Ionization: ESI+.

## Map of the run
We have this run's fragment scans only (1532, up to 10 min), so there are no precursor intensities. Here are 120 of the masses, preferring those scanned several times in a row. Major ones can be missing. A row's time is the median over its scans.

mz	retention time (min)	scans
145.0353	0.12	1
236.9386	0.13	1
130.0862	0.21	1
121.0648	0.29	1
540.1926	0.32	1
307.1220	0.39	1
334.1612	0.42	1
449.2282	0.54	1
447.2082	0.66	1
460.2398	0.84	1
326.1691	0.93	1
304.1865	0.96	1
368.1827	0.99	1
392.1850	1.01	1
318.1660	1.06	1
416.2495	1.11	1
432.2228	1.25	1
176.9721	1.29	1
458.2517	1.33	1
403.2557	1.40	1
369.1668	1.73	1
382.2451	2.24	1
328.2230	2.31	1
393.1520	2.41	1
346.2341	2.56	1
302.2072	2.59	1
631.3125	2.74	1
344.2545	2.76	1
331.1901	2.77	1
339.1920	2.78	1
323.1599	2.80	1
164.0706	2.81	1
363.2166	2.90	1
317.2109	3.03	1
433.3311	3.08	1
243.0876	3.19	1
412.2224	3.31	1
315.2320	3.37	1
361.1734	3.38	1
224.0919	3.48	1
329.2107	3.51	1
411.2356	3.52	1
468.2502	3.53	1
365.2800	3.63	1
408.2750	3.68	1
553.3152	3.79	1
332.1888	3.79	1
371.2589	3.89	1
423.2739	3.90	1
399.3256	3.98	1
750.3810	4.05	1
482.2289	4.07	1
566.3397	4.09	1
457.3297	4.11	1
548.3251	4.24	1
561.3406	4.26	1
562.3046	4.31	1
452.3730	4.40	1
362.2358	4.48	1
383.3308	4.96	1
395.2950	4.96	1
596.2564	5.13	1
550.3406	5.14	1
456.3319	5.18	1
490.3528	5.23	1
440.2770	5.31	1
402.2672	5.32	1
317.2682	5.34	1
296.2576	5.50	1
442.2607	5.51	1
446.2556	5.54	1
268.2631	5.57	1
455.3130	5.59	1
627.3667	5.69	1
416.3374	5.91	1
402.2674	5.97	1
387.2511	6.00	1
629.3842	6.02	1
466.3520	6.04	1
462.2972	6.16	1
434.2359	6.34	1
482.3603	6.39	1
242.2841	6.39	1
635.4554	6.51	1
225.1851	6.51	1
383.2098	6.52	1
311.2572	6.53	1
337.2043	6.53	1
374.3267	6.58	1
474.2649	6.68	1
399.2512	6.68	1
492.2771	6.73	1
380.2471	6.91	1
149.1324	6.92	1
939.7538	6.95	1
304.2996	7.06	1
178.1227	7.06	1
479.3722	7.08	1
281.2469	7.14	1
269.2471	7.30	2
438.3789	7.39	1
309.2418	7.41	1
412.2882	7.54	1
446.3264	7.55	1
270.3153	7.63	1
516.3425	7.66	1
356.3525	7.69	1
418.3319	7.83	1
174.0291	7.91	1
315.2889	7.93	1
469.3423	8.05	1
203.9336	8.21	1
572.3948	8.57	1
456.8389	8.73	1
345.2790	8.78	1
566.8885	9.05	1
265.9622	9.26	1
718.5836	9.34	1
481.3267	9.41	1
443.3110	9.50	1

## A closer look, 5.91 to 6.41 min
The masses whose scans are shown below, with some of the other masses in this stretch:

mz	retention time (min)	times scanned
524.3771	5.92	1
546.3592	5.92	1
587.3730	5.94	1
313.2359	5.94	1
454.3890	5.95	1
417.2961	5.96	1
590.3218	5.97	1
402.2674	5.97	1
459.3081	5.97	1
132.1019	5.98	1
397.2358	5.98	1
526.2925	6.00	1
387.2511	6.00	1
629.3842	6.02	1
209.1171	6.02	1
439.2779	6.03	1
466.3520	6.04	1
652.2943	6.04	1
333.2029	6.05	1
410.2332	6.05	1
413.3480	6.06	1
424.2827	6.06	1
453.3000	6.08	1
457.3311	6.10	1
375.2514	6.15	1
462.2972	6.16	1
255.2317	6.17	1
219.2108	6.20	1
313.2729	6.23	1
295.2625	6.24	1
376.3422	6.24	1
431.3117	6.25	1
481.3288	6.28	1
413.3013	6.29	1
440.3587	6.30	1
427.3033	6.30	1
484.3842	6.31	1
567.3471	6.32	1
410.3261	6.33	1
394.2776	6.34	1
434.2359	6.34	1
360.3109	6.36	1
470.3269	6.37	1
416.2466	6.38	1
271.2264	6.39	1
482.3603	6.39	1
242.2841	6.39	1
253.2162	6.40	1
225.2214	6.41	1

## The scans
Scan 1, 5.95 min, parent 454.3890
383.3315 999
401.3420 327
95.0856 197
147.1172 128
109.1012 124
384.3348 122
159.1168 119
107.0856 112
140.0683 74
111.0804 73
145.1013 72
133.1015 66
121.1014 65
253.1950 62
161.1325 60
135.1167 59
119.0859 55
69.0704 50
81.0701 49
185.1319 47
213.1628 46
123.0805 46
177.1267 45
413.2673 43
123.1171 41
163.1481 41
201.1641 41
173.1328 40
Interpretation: 5beta-cholestane-3alpha,7alpha,12alpha,26-tetrol, CC(CO)CCCC(C)C1CCC2C3C(O)CC4CC(O)CCC4(C)C3CC(O)C12C or a close isomer (C27H48O4, [M+NH4]+). Likely class: Steroids and steroid derivatives.
Possible structures for C27H48O4 [M+NH4]+ (probability): 41% 5beta-cholestane-3alpha,7alpha,12alpha,26-tetrol, CC(CO)CCCC(C)C1CCC2C3C(O)CC4CC(O)CCC4(C)C3CC(O)C12C | 5% 5beta-Cholestane-3alpha,7alpha,12alpha,23-tetrol, CC(C)CC(O)CC(C)C1CCC2C3C(O)CC4CC(O)CCC4(C)C3CC(O)C12C | 4% Cholestane-3,7,12,25-tetrol, CC(CCCC(C)(C)O)C1CCC2C3C(O)CC4CC(O)CCC4(C)C3CC(O)C12C | 4% 5alpha-Cholestane-3alpha,7alpha,16alpha,26-tetrol, CC(CO)CCCC(C)C1C(O)CC2C3C(O)CC4CC(O)CCC4(C)C3CCC21C | 3% 5beta-cholestane-3alpha,7alpha,12alpha,24-tetrol, CC(C)C(O)CCC(C)C1CCC2C3C(O)CC4CC(O)CCC4(C)C3CC(O)C12C | 43% something else
Peak assignments: 69.0704 = C5H9+ | 81.0701 = C6H9+ | 95.0856 = C7H11+ | 107.0856 = C8H11+ | 109.1012 = C8H13+ | 111.0804 = C7H11O+ | 119.0859 = C9H11+ | 121.1014 = C9H13+ | 123.0805 = C8H11O+ | 123.1171 = C9H15+ | 133.1015 = C10H13+ | 135.1167 = C10H15+ | 145.1013 = C11H13+ | 147.1172 = C11H15+ | 159.1168 = C12H15+ | 161.1325 = C12H17+ | 163.1481 = C12H19+ | 173.1328 = C13H17+ | 177.1267 = C12H17O+ | 185.1319 = C14H17+ | 201.1641 = C15H21+ | 213.1628 = C16H21+ | 383.3315 = C27H43O+ | 401.3420 = C27H45O2+ (2 H2O + NH3 lost)

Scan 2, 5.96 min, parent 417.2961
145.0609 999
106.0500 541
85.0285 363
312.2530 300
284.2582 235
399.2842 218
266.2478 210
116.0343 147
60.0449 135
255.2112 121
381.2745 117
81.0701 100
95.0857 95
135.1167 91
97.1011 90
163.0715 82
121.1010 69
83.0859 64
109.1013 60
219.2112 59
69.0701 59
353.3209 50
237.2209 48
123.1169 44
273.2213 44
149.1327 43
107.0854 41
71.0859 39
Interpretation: Likely formula C21H40N2O6 ([M+H]+, ion C21H41N2O6+). Likely class: Carboxylic acids and derivatives.
Possible structures for C21H40N2O6 [M+H]+ (probability): 8% CCCCCCCCCCCCCC(O)CC(=O)NCC(=O)NC(CO)C(=O)O (in silico) | 5% CC(C)CCCCCCCCCCC(O)CC(=O)NCC(=O)NC(CO)C(=O)O (in silico) | 87% something else
Peak assignments: 60.0449 = C2H6NO+ | 69.0701 = C5H9+ | 81.0701 = C6H9+ | 83.0859 = C6H11+ | 85.0285 = C4H5O2+ | 95.0857 = C7H11+ | 97.1011 = C7H13+ | 106.0500 = C3H8NO3+ | 107.0854 = C8H11+ | 109.1013 = C8H13+ | 116.0343 = C4H6NO3+ | 121.1010 = C9H13+ | 123.1169 = C9H15+ | 135.1167 = C10H15+ | 145.0609 = C5H9N2O3+ | 149.1327 = C11H17+ | 163.0715 = C5H11N2O4+ | 219.2112 = C16H27+ | 237.2209 = C16H29O+ | 255.2112 = C19H27+ | 266.2478 = C17H32NO+ | 273.2213 = C19H29O+ | 284.2582 = C17H34NO2+ | 312.2530 = C18H34NO3+ | 381.2745 = C21H37N2O4+ (2 H2O lost) | 399.2842 = C21H39N2O5+ (H2O lost)

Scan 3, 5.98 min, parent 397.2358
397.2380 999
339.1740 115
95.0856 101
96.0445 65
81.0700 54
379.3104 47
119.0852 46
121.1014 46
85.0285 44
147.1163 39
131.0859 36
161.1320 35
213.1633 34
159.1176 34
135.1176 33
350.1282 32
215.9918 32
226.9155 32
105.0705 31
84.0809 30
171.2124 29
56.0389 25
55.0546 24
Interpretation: Fragments with one fitting formula: 161.1320 C12H17+, 159.1176 C12H15+, 147.1163 C11H15+, 135.1176 C10H15+, 131.0859 C10H11+, 121.1014 C9H13+, 119.0852 C9H11+, 105.0705 C8H9+, 96.0445 C5H6NO+, 95.0856 C7H11+, 85.0285 C4H5O2+, 84.0809 C5H10N+, 81.0700 C6H9+, 55.0546 C4H7+. Often a marker: 84.0809 (lysine or pipecolate immonium); isomers are possible.

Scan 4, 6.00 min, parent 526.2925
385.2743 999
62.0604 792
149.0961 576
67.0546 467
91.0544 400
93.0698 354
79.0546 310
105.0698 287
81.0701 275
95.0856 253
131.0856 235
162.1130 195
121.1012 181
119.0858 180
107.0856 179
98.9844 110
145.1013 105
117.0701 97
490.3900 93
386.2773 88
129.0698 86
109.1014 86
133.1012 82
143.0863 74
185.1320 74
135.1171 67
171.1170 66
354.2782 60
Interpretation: Lipid: LPE 22:6 (C27H44NO7P, [M+H]+).
Peak assignments: 62.0604 = C2H8NO+ | 67.0546 = C5H7+ | 79.0546 = C6H7+ | 81.0701 = C6H9+ | 91.0544 = C7H7+ | 93.0698 = C7H9+ | 95.0856 = C7H11+ | 98.9844 = H4O4P+ | 105.0698 = C8H9+ | 107.0856 = C8H11+ | 109.1014 = C8H13+ | 117.0701 = C9H9+ | 119.0858 = C9H11+ | 121.1012 = C9H13+ | 129.0698 = C10H9+ | 131.0856 = C10H11+ | 133.1012 = C10H13+ | 135.1171 = C10H15+ | 143.0863 = C11H11+ | 145.1013 = C11H13+ | 149.0961 = C10H13O+ | 162.1130 = C7H16NO3+ | 171.1170 = C13H15+ | 185.1320 = C14H17+ | 385.2743 = C25H37O3+

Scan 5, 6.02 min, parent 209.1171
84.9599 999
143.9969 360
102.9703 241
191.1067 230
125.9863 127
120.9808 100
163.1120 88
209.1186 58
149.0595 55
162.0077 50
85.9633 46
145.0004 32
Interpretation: Ion formula C12H17O3+; adduct and structure open. Possibly formed in the source. Some main peaks are unassigned, so the spectrum may be mixed.

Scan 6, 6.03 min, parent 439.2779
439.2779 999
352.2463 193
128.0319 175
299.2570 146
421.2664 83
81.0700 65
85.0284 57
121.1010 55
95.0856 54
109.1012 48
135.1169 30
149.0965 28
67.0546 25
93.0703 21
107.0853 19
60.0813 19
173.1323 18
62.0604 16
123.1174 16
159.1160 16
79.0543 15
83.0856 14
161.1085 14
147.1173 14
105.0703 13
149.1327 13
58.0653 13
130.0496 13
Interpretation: Elutes with scan 2, and the two masses fit one molecule, C21H40N2O6, as [M+H]+ there and [M+Na]+ here. The ion is then C21H40N2NaO6+.
Peak assignments: 58.0653 = C3H8N+ | 60.0813 = C3H10N+ | 62.0604 = C2H8NO+ | 67.0546 = C5H7+ | 79.0543 = C6H7+ | 81.0700 = C6H9+ | 83.0856 = C6H11+ | 85.0284 = C4H5O2+ | 93.0703 = C7H9+ | 95.0856 = C7H11+ | 105.0703 = C8H9+ | 107.0853 = C8H11+ | 109.1012 = C8H13+ | 121.1010 = C9H13+ | 123.1174 = C9H15+ | 128.0319 = C3H7NNaO3+ | 130.0496 = C5H8NO3+ | 135.1169 = C10H15+ | 147.1173 = C11H15+ | 149.0965 = C10H13O+ | 149.1327 = C11H17+ | 159.1160 = C12H15+ | 173.1323 = C13H17+ | 299.2570 = C18H35O3+ | 352.2463 = C18H35NNaO4+ (C3H5NO2 lost) | 421.2664 = C21H38N2NaO5+ (H2O lost) | 439.2779 = precursor

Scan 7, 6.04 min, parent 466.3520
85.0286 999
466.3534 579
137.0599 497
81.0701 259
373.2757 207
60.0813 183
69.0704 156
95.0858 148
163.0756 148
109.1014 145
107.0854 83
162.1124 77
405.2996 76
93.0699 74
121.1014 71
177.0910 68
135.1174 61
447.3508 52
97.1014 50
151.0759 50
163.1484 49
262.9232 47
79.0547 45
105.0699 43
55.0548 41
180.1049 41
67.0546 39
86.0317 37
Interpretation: [M+H]+ of CAR 20:3;O, C27H47NO5 (rule-based lipid annotation).
Peak assignments: 55.0548 = C4H7+ | 60.0813 = C3H10N+ | 69.0704 = C5H9+ | 79.0547 = C6H7+ | 81.0701 = C6H9+ | 85.0286 = C4H5O2+ | 93.0699 = C7H9+ | 95.0858 = C7H11+ | 97.1014 = C7H13+ | 105.0699 = C8H9+ | 107.0854 = C8H11+ | 109.1014 = C8H13+ | 121.1014 = C9H13+ | 135.1174 = C10H15+ | 137.0599 = C8H9O2+ | 151.0759 = C9H11O2+ | 162.1124 = C7H16NO3+ | 163.0756 = C10H11O2+ | 163.1484 = C12H19+ | 177.0910 = C11H13O2+ | 373.2757 = C24H37O3+ | 405.2996 = C25H41O4+ (C2H7NO lost) | 466.3534 = precursor

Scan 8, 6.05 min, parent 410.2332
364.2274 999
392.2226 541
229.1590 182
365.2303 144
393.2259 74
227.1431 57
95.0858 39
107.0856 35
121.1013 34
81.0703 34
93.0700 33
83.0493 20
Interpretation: Likely formula C25H31NO4 ([M+H]+, ion C25H32NO4+).
Peak assignments: 227.1431 = C16H19O+ | 229.1590 = C16H21O+ | 364.2274 = C24H30NO2+ (CH2O2 lost) | 392.2226 = C25H30NO3+ (H2O lost)

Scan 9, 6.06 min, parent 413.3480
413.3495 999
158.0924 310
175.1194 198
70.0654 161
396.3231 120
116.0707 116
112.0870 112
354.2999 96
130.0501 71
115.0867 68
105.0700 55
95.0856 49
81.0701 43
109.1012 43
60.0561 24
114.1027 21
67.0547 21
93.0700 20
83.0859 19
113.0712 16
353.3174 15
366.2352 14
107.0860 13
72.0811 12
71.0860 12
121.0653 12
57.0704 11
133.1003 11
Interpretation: Level 2: C16:0 N-Acyl Arginine | C22H44N4O3 | [M+H]+ | CCCCCCCCCCCCCCCC(=O)NC(CCCNC(=N)N)C(=O)O Branching and double-bond position are not determined by this spectrum.
Peak assignments: 57.0704 = C4H9+ | 67.0547 = C5H7+ | 70.0654 = C4H8N+ | 71.0860 = C5H11+ | 72.0811 = C4H10N+ | 81.0701 = C6H9+ | 83.0859 = C6H11+ | 95.0856 = C7H11+ | 109.1012 = C8H13+ | 112.0870 = C5H10N3+ | 113.0712 = C5H9N2O+ | 114.1027 = C5H12N3+ | 115.0867 = C5H11N2O+ | 116.0707 = C5H10NO2+ | 133.1003 = C10H13+ | 158.0924 = C6H12N3O2+ | 175.1194 = C6H15N4O2+ | 353.3174 = C21H41N2O2+ (CH4N2O lost) | 354.2999 = C21H40NO3+ (CH5N3 lost) | 396.3231 = C22H42N3O3+ (NH3 lost) | 413.3495 = precursor

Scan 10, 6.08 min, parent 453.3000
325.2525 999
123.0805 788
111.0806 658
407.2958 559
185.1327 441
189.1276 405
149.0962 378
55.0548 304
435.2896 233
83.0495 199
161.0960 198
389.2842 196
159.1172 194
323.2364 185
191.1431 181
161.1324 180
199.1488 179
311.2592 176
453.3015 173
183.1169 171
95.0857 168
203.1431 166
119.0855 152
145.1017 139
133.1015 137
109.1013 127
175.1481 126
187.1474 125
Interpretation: Likely formula C29H40O4 ([M+H]+, ion C29H41O4+).
Peak assignments: 55.0548 = C4H7+ | 83.0495 = C5H7O+ | 95.0857 = C7H11+ | 109.1013 = C8H13+ | 111.0806 = C7H11O+ | 119.0855 = C9H11+ | 123.0805 = C8H11O+ | 133.1015 = C10H13+ | 145.1017 = C11H13+ | 149.0962 = C10H13O+ | 159.1172 = C12H15+ | 161.0960 = C11H13O+ | 161.1324 = C12H17+ | 175.1481 = C13H19+ | 183.1169 = C14H15+ | 185.1327 = C14H17+ | 187.1474 = C14H19+ | 189.1276 = C13H17O+ | 191.1431 = C13H19O+ | 199.1488 = C15H19+ | 203.1431 = C14H19O+ | 311.2592 = C19H35O3+ | 323.2364 = C23H31O+ | 325.2525 = C23H33O+ | 389.2842 = C28H37O+ (CH2O2 + H2O lost) | 407.2958 = C28H39O2+ (CH2O2 lost) | 435.2896 = C29H39O3+ (H2O lost) | 453.3015 = precursor

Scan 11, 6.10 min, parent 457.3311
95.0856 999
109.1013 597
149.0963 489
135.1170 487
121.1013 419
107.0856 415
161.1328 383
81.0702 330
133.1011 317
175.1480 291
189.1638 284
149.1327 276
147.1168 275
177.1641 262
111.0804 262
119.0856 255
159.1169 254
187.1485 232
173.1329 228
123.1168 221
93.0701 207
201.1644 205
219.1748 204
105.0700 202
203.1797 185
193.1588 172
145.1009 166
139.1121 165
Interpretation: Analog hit: Betulonic acid | C=C(C)C1CCC2(C(=O)O)CCC3(C)C(CCC4C5(C)CCC(=O)C(C)(C)C5CCC43C)C12 | [M+H]+ | delta +1.9793 | +O -CH2. That gives C29H44O4 ([M+H]+). The link is tentative.
Peak assignments: 81.0702 = C6H9+ | 93.0701 = C7H9+ | 95.0856 = C7H11+ | 105.0700 = C8H9+ | 107.0856 = C8H11+ | 109.1013 = C8H13+ | 111.0804 = C7H11O+ | 119.0856 = C9H11+ | 121.1013 = C9H13+ | 123.1168 = C9H15+ | 133.1011 = C10H13+ | 135.1170 = C10H15+ | 139.1121 = C9H15O+ | 145.1009 = C11H13+ | 147.1168 = C11H15+ | 149.0963 = C10H13O+ | 149.1327 = C11H17+ | 159.1169 = C12H15+ | 161.1328 = C12H17+ | 173.1329 = C13H17+ | 175.1480 = C13H19+ | 177.1641 = C13H21+ | 187.1485 = C14H19+ | 189.1638 = C14H21+ | 193.1588 = C13H21O+ | 201.1644 = C15H21+ | 203.1797 = C15H23+

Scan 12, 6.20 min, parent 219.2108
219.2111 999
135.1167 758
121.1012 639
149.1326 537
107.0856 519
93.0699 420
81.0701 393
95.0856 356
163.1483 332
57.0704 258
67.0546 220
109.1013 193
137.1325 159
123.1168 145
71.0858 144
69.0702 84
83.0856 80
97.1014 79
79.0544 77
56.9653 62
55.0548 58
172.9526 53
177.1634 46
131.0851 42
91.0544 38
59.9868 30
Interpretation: Ion formula C16H27+; adduct and structure open.
Peak assignments: 55.0548 = C4H7+ | 57.0704 = C4H9+ | 67.0546 = C5H7+ | 69.0702 = C5H9+ | 71.0858 = C5H11+ | 79.0544 = C6H7+ | 81.0701 = C6H9+ | 83.0856 = C6H11+ | 91.0544 = C7H7+ | 93.0699 = C7H9+ | 95.0856 = C7H11+ | 97.1014 = C7H13+ | 107.0856 = C8H11+ | 109.1013 = C8H13+ | 121.1012 = C9H13+ (C7H14 lost) | 123.1168 = C9H15+ (C7H12 lost) | 135.1167 = C10H15+ (C6H12 lost) | 137.1325 = C10H17+ (C6H10 lost) | 149.1326 = C11H17+ (C5H10 lost) | 163.1483 = C12H19+ (C4H8 lost) | 177.1634 = C13H21+ (C3H6 lost) | 219.2111 = precursor

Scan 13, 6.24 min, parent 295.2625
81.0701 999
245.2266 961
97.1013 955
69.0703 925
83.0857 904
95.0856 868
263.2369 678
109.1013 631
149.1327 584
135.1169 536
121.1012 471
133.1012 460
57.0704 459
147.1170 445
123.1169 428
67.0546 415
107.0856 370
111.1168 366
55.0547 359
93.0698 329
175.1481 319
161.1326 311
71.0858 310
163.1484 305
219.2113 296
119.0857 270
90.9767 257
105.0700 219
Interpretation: Ion formula C19H35O2+; adduct and structure open. Likely class: Fatty Acyls.
Peak assignments: 55.0547 = C4H7+ | 57.0704 = C4H9+ | 67.0546 = C5H7+ | 69.0703 = C5H9+ | 71.0858 = C5H11+ | 81.0701 = C6H9+ | 83.0857 = C6H11+ | 93.0698 = C7H9+ | 95.0856 = C7H11+ | 97.1013 = C7H13+ | 105.0700 = C8H9+ | 107.0856 = C8H11+ | 109.1013 = C8H13+ | 111.1168 = C8H15+ | 119.0857 = C9H11+ | 121.1012 = C9H13+ | 123.1169 = C9H15+ | 133.1012 = C10H13+ | 135.1169 = C10H15+ | 147.1170 = C11H15+ | 149.1327 = C11H17+ | 161.1326 = C12H17+ | 163.1484 = C12H19+ | 219.2113 = C16H27+ (C3H8O2 lost) | 245.2266 = C18H29+ | 263.2369 = C18H31O+ (CH4O lost)

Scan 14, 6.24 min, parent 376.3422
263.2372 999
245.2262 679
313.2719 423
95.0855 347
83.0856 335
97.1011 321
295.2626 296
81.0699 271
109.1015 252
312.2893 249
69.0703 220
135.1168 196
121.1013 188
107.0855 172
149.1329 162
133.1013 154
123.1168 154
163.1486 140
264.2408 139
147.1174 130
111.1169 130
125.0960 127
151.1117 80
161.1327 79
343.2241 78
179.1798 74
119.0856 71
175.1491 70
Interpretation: Ion formula C21H46NO4+; adduct and structure open. Likely class: Fatty Acyls.
Peak assignments: 69.0703 = C5H9+ | 81.0699 = C6H9+ | 83.0856 = C6H11+ | 95.0855 = C7H11+ | 97.1011 = C7H13+ | 107.0855 = C8H11+ | 109.1015 = C8H13+ | 111.1169 = C8H15+ | 119.0856 = C9H11+ | 121.1013 = C9H13+ | 123.1168 = C9H15+ | 125.0960 = C8H13O+ | 133.1013 = C10H13+ | 135.1168 = C10H15+ | 147.1174 = C11H15+ | 149.1329 = C11H17+ | 151.1117 = C10H15O+ | 161.1327 = C12H17+ | 163.1486 = C12H19+ | 175.1491 = C13H19+ | 179.1798 = C13H23+ | 245.2262 = C18H29+ | 263.2372 = C18H31O+ | 295.2626 = C19H35O2+ | 312.2893 = C19H38NO2+

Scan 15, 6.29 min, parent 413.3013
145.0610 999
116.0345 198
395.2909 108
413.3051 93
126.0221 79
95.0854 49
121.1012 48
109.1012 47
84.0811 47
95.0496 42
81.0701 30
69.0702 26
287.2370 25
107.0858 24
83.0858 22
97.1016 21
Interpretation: The ion is best explained as C22H41N2O5+.
Peak assignments: 84.0811 = C5H10N+ | 95.0496 = C6H7O+ | 95.0854 = C7H11+ | 109.1012 = C8H13+ | 116.0345 = C4H6NO3+ | 121.1012 = C9H13+ | 145.0610 = C5H9N2O3+ | 395.2909 = C22H39N2O4+ (H2O lost) | 413.3051 = precursor

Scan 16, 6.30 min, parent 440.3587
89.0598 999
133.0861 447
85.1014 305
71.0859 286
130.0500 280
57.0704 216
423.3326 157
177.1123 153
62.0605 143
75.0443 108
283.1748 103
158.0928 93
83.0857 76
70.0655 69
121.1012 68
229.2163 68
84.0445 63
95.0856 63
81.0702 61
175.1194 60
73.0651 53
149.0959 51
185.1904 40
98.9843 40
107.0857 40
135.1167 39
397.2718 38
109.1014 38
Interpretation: Ion formula C22H50NO7+; adduct and structure open. Likely class: Organooxygen compounds.
Peak assignments: 57.0704 = C4H9+ | 71.0859 = C5H11+ | 73.0651 = C4H9O+ | 75.0443 = C3H7O2+ | 81.0702 = C6H9+ | 83.0857 = C6H11+ | 85.1014 = C6H13+ | 89.0598 = C4H9O2+ | 95.0856 = C7H11+ | 121.1012 = C9H13+ | 133.0861 = C6H13O3+ | 149.0959 = C10H13O+ | 177.1123 = C8H17O4+ | 185.1904 = C12H25O+ | 229.2163 = C14H29O2+ | 283.1748 = C12H27O7+ | 423.3326 = C22H47O7+ (NH3 lost)

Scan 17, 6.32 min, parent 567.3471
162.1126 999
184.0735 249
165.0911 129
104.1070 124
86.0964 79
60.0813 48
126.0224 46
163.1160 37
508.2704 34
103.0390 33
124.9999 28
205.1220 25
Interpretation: Fragments with one fitting formula: 104.1070 C5H14NO+, 86.0964 C5H12N+.

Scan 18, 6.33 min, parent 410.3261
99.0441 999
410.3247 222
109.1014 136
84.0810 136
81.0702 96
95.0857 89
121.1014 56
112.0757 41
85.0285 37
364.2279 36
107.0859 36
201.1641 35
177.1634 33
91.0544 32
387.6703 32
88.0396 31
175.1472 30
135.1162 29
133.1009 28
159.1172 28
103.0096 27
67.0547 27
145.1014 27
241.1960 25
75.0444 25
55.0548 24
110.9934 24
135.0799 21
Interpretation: Tentative composition C24H44NO4+.
Peak assignments: 81.0702 = C6H9+ | 84.0810 = C5H10N+ | 95.0857 = C7H11+ | 99.0441 = C5H7O2+ | 109.1014 = C8H13+ | 112.0757 = C6H10NO+ | 121.1014 = C9H13+ | 410.3247 = precursor

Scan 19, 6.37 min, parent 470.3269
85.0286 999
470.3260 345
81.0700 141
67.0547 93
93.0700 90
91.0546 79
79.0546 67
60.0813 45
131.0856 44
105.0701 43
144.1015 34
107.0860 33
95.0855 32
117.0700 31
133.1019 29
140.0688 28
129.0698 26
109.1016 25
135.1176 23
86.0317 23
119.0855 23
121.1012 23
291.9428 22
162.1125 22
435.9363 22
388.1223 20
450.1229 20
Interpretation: Ion formula C29H44NO4+; adduct and structure open. Likely class: Fatty Acyls.
Peak assignments: 60.0813 = C3H10N+ | 67.0547 = C5H7+ | 79.0546 = C6H7+ | 81.0700 = C6H9+ | 85.0286 = C4H5O2+ | 91.0546 = C7H7+ | 93.0700 = C7H9+ | 105.0701 = C8H9+ | 131.0856 = C10H11+ | 470.3260 = precursor

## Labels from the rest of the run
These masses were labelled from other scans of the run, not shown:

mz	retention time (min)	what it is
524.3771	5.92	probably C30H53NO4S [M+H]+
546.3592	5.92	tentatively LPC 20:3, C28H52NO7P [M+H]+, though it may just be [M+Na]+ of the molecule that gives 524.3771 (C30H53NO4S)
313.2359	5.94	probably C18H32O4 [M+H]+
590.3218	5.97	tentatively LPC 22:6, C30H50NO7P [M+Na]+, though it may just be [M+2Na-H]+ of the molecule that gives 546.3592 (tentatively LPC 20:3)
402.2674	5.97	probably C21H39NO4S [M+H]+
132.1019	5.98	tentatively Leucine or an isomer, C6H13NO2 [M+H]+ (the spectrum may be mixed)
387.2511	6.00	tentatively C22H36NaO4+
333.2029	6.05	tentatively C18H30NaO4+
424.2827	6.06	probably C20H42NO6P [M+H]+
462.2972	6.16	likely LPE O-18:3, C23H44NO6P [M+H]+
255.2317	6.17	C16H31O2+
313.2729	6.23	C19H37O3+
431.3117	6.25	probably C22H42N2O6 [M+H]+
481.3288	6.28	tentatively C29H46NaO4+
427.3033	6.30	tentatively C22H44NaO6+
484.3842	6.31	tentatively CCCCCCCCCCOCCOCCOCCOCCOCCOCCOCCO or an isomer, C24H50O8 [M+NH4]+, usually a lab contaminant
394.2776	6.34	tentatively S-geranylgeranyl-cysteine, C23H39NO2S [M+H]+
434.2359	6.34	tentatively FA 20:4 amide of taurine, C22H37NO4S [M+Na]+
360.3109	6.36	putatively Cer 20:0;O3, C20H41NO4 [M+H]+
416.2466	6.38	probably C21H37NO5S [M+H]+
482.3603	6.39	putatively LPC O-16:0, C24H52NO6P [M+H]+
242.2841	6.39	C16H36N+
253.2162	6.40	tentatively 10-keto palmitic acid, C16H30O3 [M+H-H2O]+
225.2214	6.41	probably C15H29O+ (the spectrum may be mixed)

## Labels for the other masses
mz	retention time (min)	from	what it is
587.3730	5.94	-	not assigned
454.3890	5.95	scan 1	5beta-cholestane-3alpha,7alpha,12alpha,26-tetrol or an isomer, C27H48O4 [M+NH4]+
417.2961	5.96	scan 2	probably C21H40N2O6 [M+H]+
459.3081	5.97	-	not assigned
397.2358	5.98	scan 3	not assigned
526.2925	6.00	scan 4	LPE 22:6, C27H44NO7P [M+H]+
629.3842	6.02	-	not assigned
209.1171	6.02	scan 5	probably C12H17O3+ (the spectrum may be mixed)
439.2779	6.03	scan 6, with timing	probably [M+Na]+ of the molecule that gives 417.2961 (C21H40N2O6)
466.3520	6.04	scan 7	CAR 20:3;O, C27H47NO5 [M+H]+
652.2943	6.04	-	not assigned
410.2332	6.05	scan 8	probably C25H31NO4 [M+H]+
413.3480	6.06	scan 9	putatively C16:0 N-Acyl Arginine or an isomer, C22H44N4O3 [M+H]+
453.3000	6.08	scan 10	probably C29H40O4 [M+H]+
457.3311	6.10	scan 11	probably C29H44O4 [M+H]+
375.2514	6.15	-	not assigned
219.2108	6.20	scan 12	C16H27+
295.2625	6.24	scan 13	C19H35O2+
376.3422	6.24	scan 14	C21H46NO4+
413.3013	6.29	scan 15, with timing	probably [M+H-H2O]+ of the molecule that gives 431.3117 (C22H42N2O6)
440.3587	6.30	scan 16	C22H50NO7+
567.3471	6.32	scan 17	not assigned
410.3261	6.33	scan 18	tentatively C24H44NO4+
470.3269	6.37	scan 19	C29H44NO4+
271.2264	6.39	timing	probably [M+H]+ of the molecule that gives 253.2162 (tentatively 10-keto palmitic acid)

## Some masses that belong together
- At 5.96 min, 2 masses probably come from one molecule, C21H40N2O6: 417.2961 [M+H]+ and 439.2779 [M+Na]+.
- At 6.25 min, 2 masses probably come from one molecule, C22H42N2O6: 431.3117 [M+H]+ and 413.3013 [M+H-H2O]+.
- At 6.40 min, 2 masses probably come from one molecule, tentatively 10-keto palmitic acid (C16H30O3): 253.2162 [M+H-H2O]+ and 271.2264 [M+H]+.